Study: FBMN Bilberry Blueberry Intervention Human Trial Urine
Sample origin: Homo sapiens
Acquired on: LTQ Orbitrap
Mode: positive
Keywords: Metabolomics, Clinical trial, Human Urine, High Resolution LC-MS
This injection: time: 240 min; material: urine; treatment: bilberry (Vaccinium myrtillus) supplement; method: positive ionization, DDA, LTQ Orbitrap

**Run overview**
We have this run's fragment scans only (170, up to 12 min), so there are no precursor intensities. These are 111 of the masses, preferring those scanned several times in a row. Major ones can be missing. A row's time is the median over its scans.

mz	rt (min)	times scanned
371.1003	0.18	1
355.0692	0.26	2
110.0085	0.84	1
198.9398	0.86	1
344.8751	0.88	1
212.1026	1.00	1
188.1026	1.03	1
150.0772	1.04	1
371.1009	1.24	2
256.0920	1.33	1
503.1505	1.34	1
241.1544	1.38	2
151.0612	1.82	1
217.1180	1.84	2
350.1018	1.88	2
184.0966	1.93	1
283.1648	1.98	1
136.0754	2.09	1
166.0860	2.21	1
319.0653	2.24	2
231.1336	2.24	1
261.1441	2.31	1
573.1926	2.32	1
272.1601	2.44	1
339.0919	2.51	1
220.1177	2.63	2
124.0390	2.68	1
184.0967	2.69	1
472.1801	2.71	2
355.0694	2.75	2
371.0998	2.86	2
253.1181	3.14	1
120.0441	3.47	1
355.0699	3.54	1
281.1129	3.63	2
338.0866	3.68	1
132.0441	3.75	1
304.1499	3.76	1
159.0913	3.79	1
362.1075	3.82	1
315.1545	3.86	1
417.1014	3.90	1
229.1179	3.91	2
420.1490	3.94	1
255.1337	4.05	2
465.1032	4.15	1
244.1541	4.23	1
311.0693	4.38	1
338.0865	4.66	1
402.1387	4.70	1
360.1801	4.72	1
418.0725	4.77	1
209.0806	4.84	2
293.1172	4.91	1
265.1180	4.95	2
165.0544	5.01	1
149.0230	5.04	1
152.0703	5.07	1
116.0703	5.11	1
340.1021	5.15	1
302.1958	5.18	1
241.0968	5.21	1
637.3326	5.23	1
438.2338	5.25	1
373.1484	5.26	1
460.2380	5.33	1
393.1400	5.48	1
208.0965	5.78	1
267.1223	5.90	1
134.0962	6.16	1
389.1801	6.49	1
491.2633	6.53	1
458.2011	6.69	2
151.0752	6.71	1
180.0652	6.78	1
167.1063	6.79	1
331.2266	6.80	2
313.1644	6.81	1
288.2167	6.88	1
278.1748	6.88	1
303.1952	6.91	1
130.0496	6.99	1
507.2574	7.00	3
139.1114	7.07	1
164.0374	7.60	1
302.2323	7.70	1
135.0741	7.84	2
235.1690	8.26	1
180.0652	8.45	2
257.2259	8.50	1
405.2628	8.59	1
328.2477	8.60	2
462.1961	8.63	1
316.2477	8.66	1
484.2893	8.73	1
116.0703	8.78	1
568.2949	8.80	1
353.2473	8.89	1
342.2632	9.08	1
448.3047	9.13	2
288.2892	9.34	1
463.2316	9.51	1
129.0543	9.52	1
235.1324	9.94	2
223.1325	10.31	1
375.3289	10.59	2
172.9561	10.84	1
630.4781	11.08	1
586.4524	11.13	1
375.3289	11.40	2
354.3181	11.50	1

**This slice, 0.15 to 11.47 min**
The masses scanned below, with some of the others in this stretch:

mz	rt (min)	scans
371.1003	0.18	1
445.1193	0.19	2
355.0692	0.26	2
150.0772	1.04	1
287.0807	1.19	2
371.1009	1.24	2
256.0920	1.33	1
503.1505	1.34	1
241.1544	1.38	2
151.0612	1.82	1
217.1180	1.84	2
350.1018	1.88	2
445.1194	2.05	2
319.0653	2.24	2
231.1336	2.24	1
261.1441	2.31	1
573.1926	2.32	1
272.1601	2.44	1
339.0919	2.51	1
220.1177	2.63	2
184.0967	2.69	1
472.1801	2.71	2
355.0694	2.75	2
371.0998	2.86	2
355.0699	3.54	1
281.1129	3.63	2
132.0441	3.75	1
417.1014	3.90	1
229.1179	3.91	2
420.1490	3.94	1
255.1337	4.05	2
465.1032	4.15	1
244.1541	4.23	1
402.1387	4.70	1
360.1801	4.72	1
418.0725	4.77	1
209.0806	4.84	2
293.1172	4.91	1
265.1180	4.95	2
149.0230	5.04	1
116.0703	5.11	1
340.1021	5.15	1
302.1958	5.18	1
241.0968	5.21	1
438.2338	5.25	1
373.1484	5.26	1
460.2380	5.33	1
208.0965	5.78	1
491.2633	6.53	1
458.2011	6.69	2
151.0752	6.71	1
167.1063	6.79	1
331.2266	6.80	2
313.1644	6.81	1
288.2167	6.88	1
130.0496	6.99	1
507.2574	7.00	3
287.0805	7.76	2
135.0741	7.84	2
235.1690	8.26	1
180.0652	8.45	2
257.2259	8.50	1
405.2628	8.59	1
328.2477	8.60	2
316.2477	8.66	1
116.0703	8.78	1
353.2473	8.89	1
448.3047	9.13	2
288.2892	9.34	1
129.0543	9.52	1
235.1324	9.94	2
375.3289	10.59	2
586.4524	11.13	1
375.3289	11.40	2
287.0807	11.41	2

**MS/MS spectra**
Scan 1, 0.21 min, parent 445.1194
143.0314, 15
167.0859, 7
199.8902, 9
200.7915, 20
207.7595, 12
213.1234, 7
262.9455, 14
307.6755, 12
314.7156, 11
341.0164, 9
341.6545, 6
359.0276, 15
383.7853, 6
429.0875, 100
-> Reads as siloxane background ion.

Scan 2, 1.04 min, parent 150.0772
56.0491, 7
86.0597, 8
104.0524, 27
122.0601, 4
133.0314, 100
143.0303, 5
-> Tentative composition C6H8N5+. Much of the strong signal is not assigned to this ion.

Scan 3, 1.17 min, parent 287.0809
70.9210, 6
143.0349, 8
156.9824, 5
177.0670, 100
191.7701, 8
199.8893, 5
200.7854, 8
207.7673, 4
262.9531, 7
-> Tentative composition C9H21O6P2+. A better scan would help confirm this.
Peak assignments:
  177.0670 C7H14O3P+
Chance of each structure for C9H20O6P2 [M+H]+:
  CCC1(COP(C)(=O)OC)COP(C)(=O)OC1: 0.24
  something else: 0.76

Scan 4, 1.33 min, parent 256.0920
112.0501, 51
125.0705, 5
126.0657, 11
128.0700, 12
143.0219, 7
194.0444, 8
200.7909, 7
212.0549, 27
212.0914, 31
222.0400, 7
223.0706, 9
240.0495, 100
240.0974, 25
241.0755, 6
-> No confident match or formula.

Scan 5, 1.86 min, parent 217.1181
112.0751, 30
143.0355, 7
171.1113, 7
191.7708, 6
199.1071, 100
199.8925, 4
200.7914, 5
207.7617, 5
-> Ion C9H17N2O4+, likely [M+H]+ of C9H16N2O4; structure open. A better scan would help confirm this.
Peak assignments:
  199.1071 C9H15N2O3+ (H2O lost)
  112.0751 C6H10NO+
Chance of each structure for C9H16N2O4 [M+H]+:
  1,3-bis(2-hydroxyethyl)-5,5-dimethylimidazolidine-2,4-dione, CC1(C)C(=O)N(CCO)C(=O)N1CCO: 0.16
  OCC1C(O)C(O)C(O)C2=NCCCN21: 0.04
  something else: 0.80

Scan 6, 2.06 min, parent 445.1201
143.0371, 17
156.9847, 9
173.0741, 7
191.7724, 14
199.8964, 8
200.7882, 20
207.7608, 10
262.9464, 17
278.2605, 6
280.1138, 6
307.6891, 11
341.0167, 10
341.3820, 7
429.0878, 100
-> Reads as siloxane background ion.

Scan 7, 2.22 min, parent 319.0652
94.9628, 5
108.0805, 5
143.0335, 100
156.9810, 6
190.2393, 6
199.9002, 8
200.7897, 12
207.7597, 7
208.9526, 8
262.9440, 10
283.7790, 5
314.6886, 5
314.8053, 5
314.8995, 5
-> Mass differences fit C6H8O6 to 143.0335.

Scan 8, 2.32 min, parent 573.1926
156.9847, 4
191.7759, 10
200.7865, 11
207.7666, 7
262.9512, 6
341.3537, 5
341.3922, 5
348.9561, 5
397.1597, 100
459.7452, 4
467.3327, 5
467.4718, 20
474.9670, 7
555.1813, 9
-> Candidate ion formulas, none certain: C24H33N2O14+, score 0.23. Mass differences fit C6H8O6 to 397.1597.

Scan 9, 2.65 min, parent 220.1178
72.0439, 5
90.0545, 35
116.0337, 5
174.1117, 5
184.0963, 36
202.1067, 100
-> Likely pantothenic acid, CC(C)(CO)C(O)C(=O)NCCC(=O)O (C9H17NO5, [M+H]+). Class: Organooxygen compounds.
Peak assignments:
  202.1067 C9H16NO4+ (H2O lost)
  184.0963 C9H14NO3+ (2 H2O lost)
  174.1117 C8H16NO3+ (CH2O2 lost)
  116.0337 C4H6NO3+ (piece *C(=O)NCCC(=O)O)
  90.0545 C3H8NO2+
  72.0439 C3H6NO+
Chance of each structure for C9H17NO5 [M+H]+:
  pantothenic acid, CC(C)(CO)C(O)C(=O)NCCC(=O)O: 0.79
  CC(C)(CO)C(O)C(=O)OCCC(N)=O: 0.03
  something else: 0.18

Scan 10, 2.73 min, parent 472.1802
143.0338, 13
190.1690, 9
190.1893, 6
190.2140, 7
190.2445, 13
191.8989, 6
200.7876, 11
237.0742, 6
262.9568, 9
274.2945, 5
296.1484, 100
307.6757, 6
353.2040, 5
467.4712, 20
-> Mass differences fit C6H8O6 to 296.1484.

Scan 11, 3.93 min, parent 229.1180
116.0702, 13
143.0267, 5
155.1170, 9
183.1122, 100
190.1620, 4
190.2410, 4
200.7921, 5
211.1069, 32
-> Ion C10H17N2O4+, likely [M+H]+ of C10H16N2O4; structure open.
Peak assignments:
  211.1069 C10H15N2O3+ (H2O lost)
  183.1122 C9H15N2O2+ (CH2O2 lost)
  155.1170 C8H15N2O+ (C2H2O3 lost)
  116.0702 C5H10NO2+
Chance of each structure for C10H16N2O4 [M+H]+:
  Pyroglutamylvaline, CC(C)C(NC(=O)C1CCC(=O)N1)C(=O)O: 0.29
  3-(3,6-dioxo-5-propan-2-ylpiperazin-2-yl)propanoic acid, CC(C)C1NC(=O)C(CCC(=O)O)NC1=O: 0.11
  something else: 0.60

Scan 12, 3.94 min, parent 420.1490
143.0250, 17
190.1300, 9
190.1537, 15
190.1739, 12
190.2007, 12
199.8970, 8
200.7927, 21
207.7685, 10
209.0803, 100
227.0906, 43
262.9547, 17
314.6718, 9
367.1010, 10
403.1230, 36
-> Ion C17H26NO11+, likely [M+NH4]+ of C17H22O11; structure open.
Peak assignments:
  403.1230 C17H23O11+ (NH3 lost)
  367.1010 C17H19O9+ (2 H2O + NH3 lost)
  227.0906 C11H15O5+
  209.0803 C11H13O4+

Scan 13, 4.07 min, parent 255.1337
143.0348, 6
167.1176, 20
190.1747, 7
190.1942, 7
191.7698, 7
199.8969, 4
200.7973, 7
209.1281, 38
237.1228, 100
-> Tentative composition C12H19N2O4+. The call may need more than this one scan.
Peak assignments:
  237.1228 C12H17N2O3+ (H2O lost)
  209.1281 C11H17N2O2+ (CH2O2 lost)
  167.1176 C9H15N2O+ (C3H4O3 lost)
Chance of each structure for C12H18N2O4 [M+H]+:
  2-acetamido-6-(5-oxo-2H-pyrrol-1-yl)hexanoic acid, CC(=O)NC(CCCCN1CC=CC1=O)C(=O)O: 0.07
  CC#CC(=O)NCCCCC(NC(C)=O)C(=O)O (in silico): 0.04
  something else: 0.89

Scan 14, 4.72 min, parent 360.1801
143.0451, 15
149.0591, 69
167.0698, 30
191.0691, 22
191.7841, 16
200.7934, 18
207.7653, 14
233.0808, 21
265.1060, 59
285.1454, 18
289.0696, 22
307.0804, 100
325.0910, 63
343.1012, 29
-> Tentative composition C20H26NO5+. Much of the strong signal is not assigned to this ion.

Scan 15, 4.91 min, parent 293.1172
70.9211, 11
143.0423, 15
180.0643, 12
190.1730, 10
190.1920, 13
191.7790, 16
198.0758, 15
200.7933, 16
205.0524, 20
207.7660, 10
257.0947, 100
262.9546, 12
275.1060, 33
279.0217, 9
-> Ion C19H17O3+, likely [M+H]+ of C19H16O3; structure open. Much of the strong signal is not assigned to this ion.

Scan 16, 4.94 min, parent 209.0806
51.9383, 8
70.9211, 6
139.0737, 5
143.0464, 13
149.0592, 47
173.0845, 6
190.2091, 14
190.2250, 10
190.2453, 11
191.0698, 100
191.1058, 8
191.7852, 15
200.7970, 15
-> Ion C11H13O4+, likely [M+H]+ of C11H12O4; structure open.
Peak assignments:
  191.0698 C11H11O3+ (H2O lost)
  149.0592 C9H9O2+ (C2H4O2 lost)
Chance of each structure for C11H12O4 [M+H]+:
  5-(3,4-Dihydroxybenzyl)-4,5-dihydrofuran-2(3H)-one, O=C1CCC(Cc2ccc(O)c(O)c2)O1: 0.20
  5-(3',5'-dihydroxyphenyl)-gamma-valerolactone, O=C1CCC(Cc2cc(O)cc(O)c2)O1: 0.04
  something else: 0.76

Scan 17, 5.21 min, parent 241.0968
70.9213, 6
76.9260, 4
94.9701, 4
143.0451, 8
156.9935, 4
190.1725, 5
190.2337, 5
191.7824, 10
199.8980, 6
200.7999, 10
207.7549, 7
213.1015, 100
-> Tentative composition C14H13N2O2+.
Peak assignments:
  213.1015 C13H13N2O+ (CO lost)

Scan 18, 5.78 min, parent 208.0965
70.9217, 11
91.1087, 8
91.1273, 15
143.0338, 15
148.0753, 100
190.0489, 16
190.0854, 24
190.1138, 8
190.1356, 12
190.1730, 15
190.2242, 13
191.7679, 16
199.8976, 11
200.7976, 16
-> Ion C11H14NO3+, likely [M+H]+ of C11H13NO3; structure open. Much of the strong signal is not assigned to this ion.

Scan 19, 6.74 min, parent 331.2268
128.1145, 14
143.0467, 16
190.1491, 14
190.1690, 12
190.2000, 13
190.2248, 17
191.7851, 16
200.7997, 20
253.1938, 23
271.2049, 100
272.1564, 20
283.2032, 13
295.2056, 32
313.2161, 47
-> Ion C21H31O3+, likely [M+H]+ of C21H30O3; structure open. Class: Steroids and steroid derivatives.
Peak assignments:
  313.2161 C21H29O2+ (H2O lost)
  295.2056 C21H27O+ (2 H2O lost)
  271.2049 C19H27O+ (C2H4O2 lost)
  253.1938 C19H25+ (C2H6O3 lost)
Chance of each structure for C21H30O3 [M+H]+:
  Dehydroepiandrosterone acetate, CC(=O)OC1CCC2(C)C(=CCC3C4CCC(=O)C4(C)CCC32)C1: 0.10
  16,17-Epoxypregnenolone, CC(=O)C12OC1CC1C3CC=C4CC(O)CCC4(C)C3CCC12C: 0.07
  CC12CCC3C4=C(CCC3C1CCC21CC(O)CO1)CC(=O)CC4: 0.07
  something else: 0.76

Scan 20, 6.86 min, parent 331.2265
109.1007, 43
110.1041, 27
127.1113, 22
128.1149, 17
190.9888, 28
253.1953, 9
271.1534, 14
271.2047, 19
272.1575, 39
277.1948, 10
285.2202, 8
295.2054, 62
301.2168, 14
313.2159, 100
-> Ion C21H31O3+, likely [M+H]+ of C21H30O3; structure open. Class: Steroids and steroid derivatives.
Peak assignments:
  313.2159 C21H29O2+ (H2O lost)
  295.2054 C21H27O+ (2 H2O lost)
  285.2202 C20H29O+ (CH2O2 lost)
  277.1948 C21H25+ (3 H2O lost)
  271.2047 C19H27O+ (C2H4O2 lost)
  253.1953 C19H25+ (C2H6O3 lost)
  127.1113 C8H15O+
  109.1007 C8H13+
Chance of each structure:
  CC(=O)C1(O)CCC2C3CCC4CC(O)CCC4(C)C3C(=O)CC21C as [M+H-H2O]+: 0.11
  Alfadolone, CC12CC(=O)C3C(CCC4CC(O)CCC43C)C1CCC2C(=O)CO as [M+H-H2O]+: 0.08
  hydroxyprogesterone, CC(=O)C1(O)CCC2C3CCC4=CC(=O)CCC4(C)C3CCC21C as [M+H]+: 0.04
  something else: 0.77

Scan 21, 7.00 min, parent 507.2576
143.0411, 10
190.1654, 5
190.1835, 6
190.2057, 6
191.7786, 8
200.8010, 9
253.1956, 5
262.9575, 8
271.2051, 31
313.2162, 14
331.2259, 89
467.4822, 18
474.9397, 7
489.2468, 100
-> Candidate ion formulas, none certain: C26H34F3N4O3+, score 0.09. Mass differences fit H2O to 489.2468, C6H8O6 to 331.2259.

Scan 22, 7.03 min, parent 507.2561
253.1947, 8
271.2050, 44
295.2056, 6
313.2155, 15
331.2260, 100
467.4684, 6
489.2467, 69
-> Candidate ion formulas, none certain: C26H34F3N4O3+, score 0.10.

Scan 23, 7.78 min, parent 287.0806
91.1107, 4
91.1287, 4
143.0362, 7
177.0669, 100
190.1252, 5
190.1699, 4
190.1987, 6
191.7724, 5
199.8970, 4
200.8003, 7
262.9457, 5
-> Tentative composition C9H21O6P2+. A better scan would help confirm this.
Peak assignments:
  177.0669 C7H14O3P+
Chance of each structure for C9H20O6P2 [M+H]+:
  CCC1(COP(C)(=O)OC)COP(C)(=O)OC1: 0.24
  something else: 0.76

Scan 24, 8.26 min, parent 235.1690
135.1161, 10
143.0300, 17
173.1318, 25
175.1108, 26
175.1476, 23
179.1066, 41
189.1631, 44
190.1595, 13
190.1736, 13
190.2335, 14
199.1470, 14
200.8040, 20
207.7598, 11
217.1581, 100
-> Ion formula C15H23O2+; adduct and structure open.
Peak assignments:
  217.1581 C15H21O+ (H2O lost)
  199.1470 C15H19+ (2 H2O lost)
  189.1631 C14H21+ (CH2O2 lost)
  179.1066 C11H15O2+ (C4H8 lost)
  175.1476 C13H19+ (C2H4O2 lost)
  175.1108 C12H15O+ (C3H8O lost)
  173.1318 C13H17+ (C2H6O2 lost)
  135.1161 C10H15+

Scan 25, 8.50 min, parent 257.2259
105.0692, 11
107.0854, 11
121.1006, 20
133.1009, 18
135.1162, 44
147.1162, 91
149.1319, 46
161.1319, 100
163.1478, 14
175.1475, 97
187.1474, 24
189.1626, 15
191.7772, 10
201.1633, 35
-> Ion formula C19H29+; adduct and structure open.
Peak assignments:
  201.1633 C15H21+ (C4H8 lost)
  189.1626 C14H21+ (C5H8 lost)
  187.1474 C14H19+ (C5H10 lost)
  175.1475 C13H19+ (C6H10 lost)
  163.1478 C12H19+ (C7H10 lost)
  161.1319 C12H17+ (C7H12 lost)
  149.1319 C11H17+
  147.1162 C11H15+
  135.1162 C10H15+
  133.1009 C10H13+
  121.1006 C9H13+
  107.0854 C8H11+
  105.0692 C8H9+
Chance of each structure:
  Androstane-3,17-diol, CC12CCC3C(CCC4CC(O)CCC43C)C1CCC2O as [M+H-2H2O]+: 0.16
  CC12CCCC1C1CC=C3CC(O)CCC3(C)C1CC2 as [M+H-H2O]+: 0.09
  CC12CCCC=C1CCC1C2CCC2(C)C(O)CCC12 as [M+H-H2O]+: 0.09
  something else: 0.66

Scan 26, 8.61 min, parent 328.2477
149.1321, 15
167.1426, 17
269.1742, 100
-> Ion formula C18H34NO4+; adduct and structure open. A better scan would help confirm this.
Peak assignments:
  269.1742 C15H25O4+ (C3H9N lost)
  167.1426 C11H19O+
  149.1321 C11H17+

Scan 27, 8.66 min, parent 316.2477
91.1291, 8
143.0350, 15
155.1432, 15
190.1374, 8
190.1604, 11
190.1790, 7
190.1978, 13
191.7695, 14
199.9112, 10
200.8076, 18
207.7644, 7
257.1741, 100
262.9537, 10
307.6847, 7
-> Ion formula C17H34NO4+; adduct and structure open.
Peak assignments:
  257.1741 C14H25O4+ (C3H9N lost)
  190.1790 C10H24NO2+
  155.1432 C10H19O+

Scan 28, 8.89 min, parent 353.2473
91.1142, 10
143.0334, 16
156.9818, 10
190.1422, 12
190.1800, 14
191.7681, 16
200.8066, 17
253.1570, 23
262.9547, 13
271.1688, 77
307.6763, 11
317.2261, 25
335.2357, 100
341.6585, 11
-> Ion formula C24H33O2+; adduct and structure open.
Peak assignments:
  335.2357 C24H31O+ (H2O lost)
  317.2261 C24H29+ (2 H2O lost)
  271.1688 C18H23O2+ (C6H10 lost)

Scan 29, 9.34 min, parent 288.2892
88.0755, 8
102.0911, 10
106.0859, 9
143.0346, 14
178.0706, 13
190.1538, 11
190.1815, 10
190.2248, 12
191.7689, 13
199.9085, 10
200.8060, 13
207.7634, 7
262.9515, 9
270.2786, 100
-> Ion formula C17H38NO2+; adduct and structure open.
Peak assignments:
  270.2786 C17H36NO+ (H2O lost)
  106.0859 C4H12NO2+
  102.0911 C5H12NO+
  88.0755 C4H10NO+

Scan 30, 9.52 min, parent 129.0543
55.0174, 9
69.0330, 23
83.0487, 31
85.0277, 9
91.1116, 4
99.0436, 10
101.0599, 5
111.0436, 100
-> Ion formula C6H9O3+; adduct and structure open.
Peak assignments:
  111.0436 C6H7O2+ (H2O lost)
  101.0599 C5H9O2+ (CO lost)
  99.0436 C5H7O2+ (CH2O lost)
  85.0277 C4H5O2+ (C2H4O lost)
  83.0487 C5H7O+ (CH2O2 lost)
  69.0330 C4H5O+ (C2H4O2 lost)
  55.0174 C3H3O+ (C3H6O2 lost)

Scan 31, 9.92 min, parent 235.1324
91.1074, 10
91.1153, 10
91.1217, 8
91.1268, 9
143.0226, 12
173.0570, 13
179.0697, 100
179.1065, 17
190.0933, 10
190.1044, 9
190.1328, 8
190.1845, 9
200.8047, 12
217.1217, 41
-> Ion formula C14H19O3+; adduct and structure open.
Peak assignments:
  217.1217 C14H17O2+ (H2O lost)
  179.1065 C11H15O2+ (C3H4O lost)
  179.0697 C10H11O3+ (C4H8 lost)

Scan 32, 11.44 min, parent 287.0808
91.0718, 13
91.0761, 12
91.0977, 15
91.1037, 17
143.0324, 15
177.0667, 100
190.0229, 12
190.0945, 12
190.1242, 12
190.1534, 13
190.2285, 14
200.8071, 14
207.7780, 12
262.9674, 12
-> Tentative composition C9H21O6P2+. Much of the strong signal is not assigned to this ion.

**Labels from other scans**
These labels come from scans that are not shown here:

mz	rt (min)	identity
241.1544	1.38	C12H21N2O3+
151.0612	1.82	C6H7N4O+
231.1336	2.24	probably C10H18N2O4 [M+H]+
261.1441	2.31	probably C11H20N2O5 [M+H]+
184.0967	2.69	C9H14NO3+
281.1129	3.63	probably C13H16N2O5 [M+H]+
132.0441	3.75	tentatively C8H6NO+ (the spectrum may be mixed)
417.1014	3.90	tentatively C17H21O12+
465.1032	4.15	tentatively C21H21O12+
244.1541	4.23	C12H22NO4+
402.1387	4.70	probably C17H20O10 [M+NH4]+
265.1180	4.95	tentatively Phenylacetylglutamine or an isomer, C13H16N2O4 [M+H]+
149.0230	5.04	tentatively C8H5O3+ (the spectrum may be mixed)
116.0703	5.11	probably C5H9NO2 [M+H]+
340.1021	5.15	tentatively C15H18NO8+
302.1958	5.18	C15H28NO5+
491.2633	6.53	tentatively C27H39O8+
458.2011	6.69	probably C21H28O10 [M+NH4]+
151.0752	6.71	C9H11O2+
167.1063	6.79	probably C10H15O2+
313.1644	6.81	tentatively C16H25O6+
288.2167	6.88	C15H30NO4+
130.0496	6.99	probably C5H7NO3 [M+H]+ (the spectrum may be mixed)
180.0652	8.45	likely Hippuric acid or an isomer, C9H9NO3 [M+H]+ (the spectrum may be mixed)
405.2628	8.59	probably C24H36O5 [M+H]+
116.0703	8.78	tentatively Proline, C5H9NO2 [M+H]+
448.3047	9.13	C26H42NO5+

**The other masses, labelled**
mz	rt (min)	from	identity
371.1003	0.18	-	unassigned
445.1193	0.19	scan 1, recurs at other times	probably a siloxane background ion (perhaps background, or a peak's tail)
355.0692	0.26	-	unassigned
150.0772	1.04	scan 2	tentatively C6H8N5+ (the spectrum may be mixed)
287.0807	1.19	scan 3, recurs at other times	tentatively C9H21O6P2+ (perhaps background, or a peak's tail)
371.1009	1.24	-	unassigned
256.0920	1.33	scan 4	unassigned
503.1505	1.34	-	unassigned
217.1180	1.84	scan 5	probably C9H16N2O4 [M+H]+
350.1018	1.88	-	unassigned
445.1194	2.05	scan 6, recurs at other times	probably a siloxane background ion (perhaps background, or a peak's tail)
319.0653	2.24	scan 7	unassigned
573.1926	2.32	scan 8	unassigned
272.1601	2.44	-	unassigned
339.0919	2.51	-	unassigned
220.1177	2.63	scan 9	likely pantothenic acid, C9H17NO5 [M+H]+
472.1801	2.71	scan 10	unassigned
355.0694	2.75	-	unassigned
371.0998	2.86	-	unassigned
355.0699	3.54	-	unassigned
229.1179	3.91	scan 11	probably C10H16N2O4 [M+H]+
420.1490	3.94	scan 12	probably C17H22O11 [M+NH4]+
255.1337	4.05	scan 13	tentatively C12H19N2O4+
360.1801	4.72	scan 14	tentatively C20H26NO5+ (the spectrum may be mixed)
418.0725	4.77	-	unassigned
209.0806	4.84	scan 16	probably C11H12O4 [M+H]+
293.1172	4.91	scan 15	probably C19H16O3 [M+H]+ (the spectrum may be mixed)
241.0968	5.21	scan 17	tentatively C14H13N2O2+
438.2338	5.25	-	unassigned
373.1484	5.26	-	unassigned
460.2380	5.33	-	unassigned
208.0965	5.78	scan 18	probably C11H13NO3 [M+H]+ (the spectrum may be mixed)
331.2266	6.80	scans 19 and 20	probably C21H30O3 [M+H]+
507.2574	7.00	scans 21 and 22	unassigned
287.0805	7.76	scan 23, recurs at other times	tentatively C9H21O6P2+ (perhaps background, or a peak's tail)
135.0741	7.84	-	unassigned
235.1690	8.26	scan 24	C15H23O2+
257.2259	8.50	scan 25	C19H29+
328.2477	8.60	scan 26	probably C18H34NO4+
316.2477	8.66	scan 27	C17H34NO4+
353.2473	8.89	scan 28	C24H33O2+
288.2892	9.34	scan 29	C17H38NO2+
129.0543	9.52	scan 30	C6H9O3+
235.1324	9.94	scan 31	C14H19O3+
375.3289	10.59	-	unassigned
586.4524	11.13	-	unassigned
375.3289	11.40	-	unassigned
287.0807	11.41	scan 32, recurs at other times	tentatively C9H21O6P2+ (the spectrum may be mixed) (perhaps background, or a peak's tail)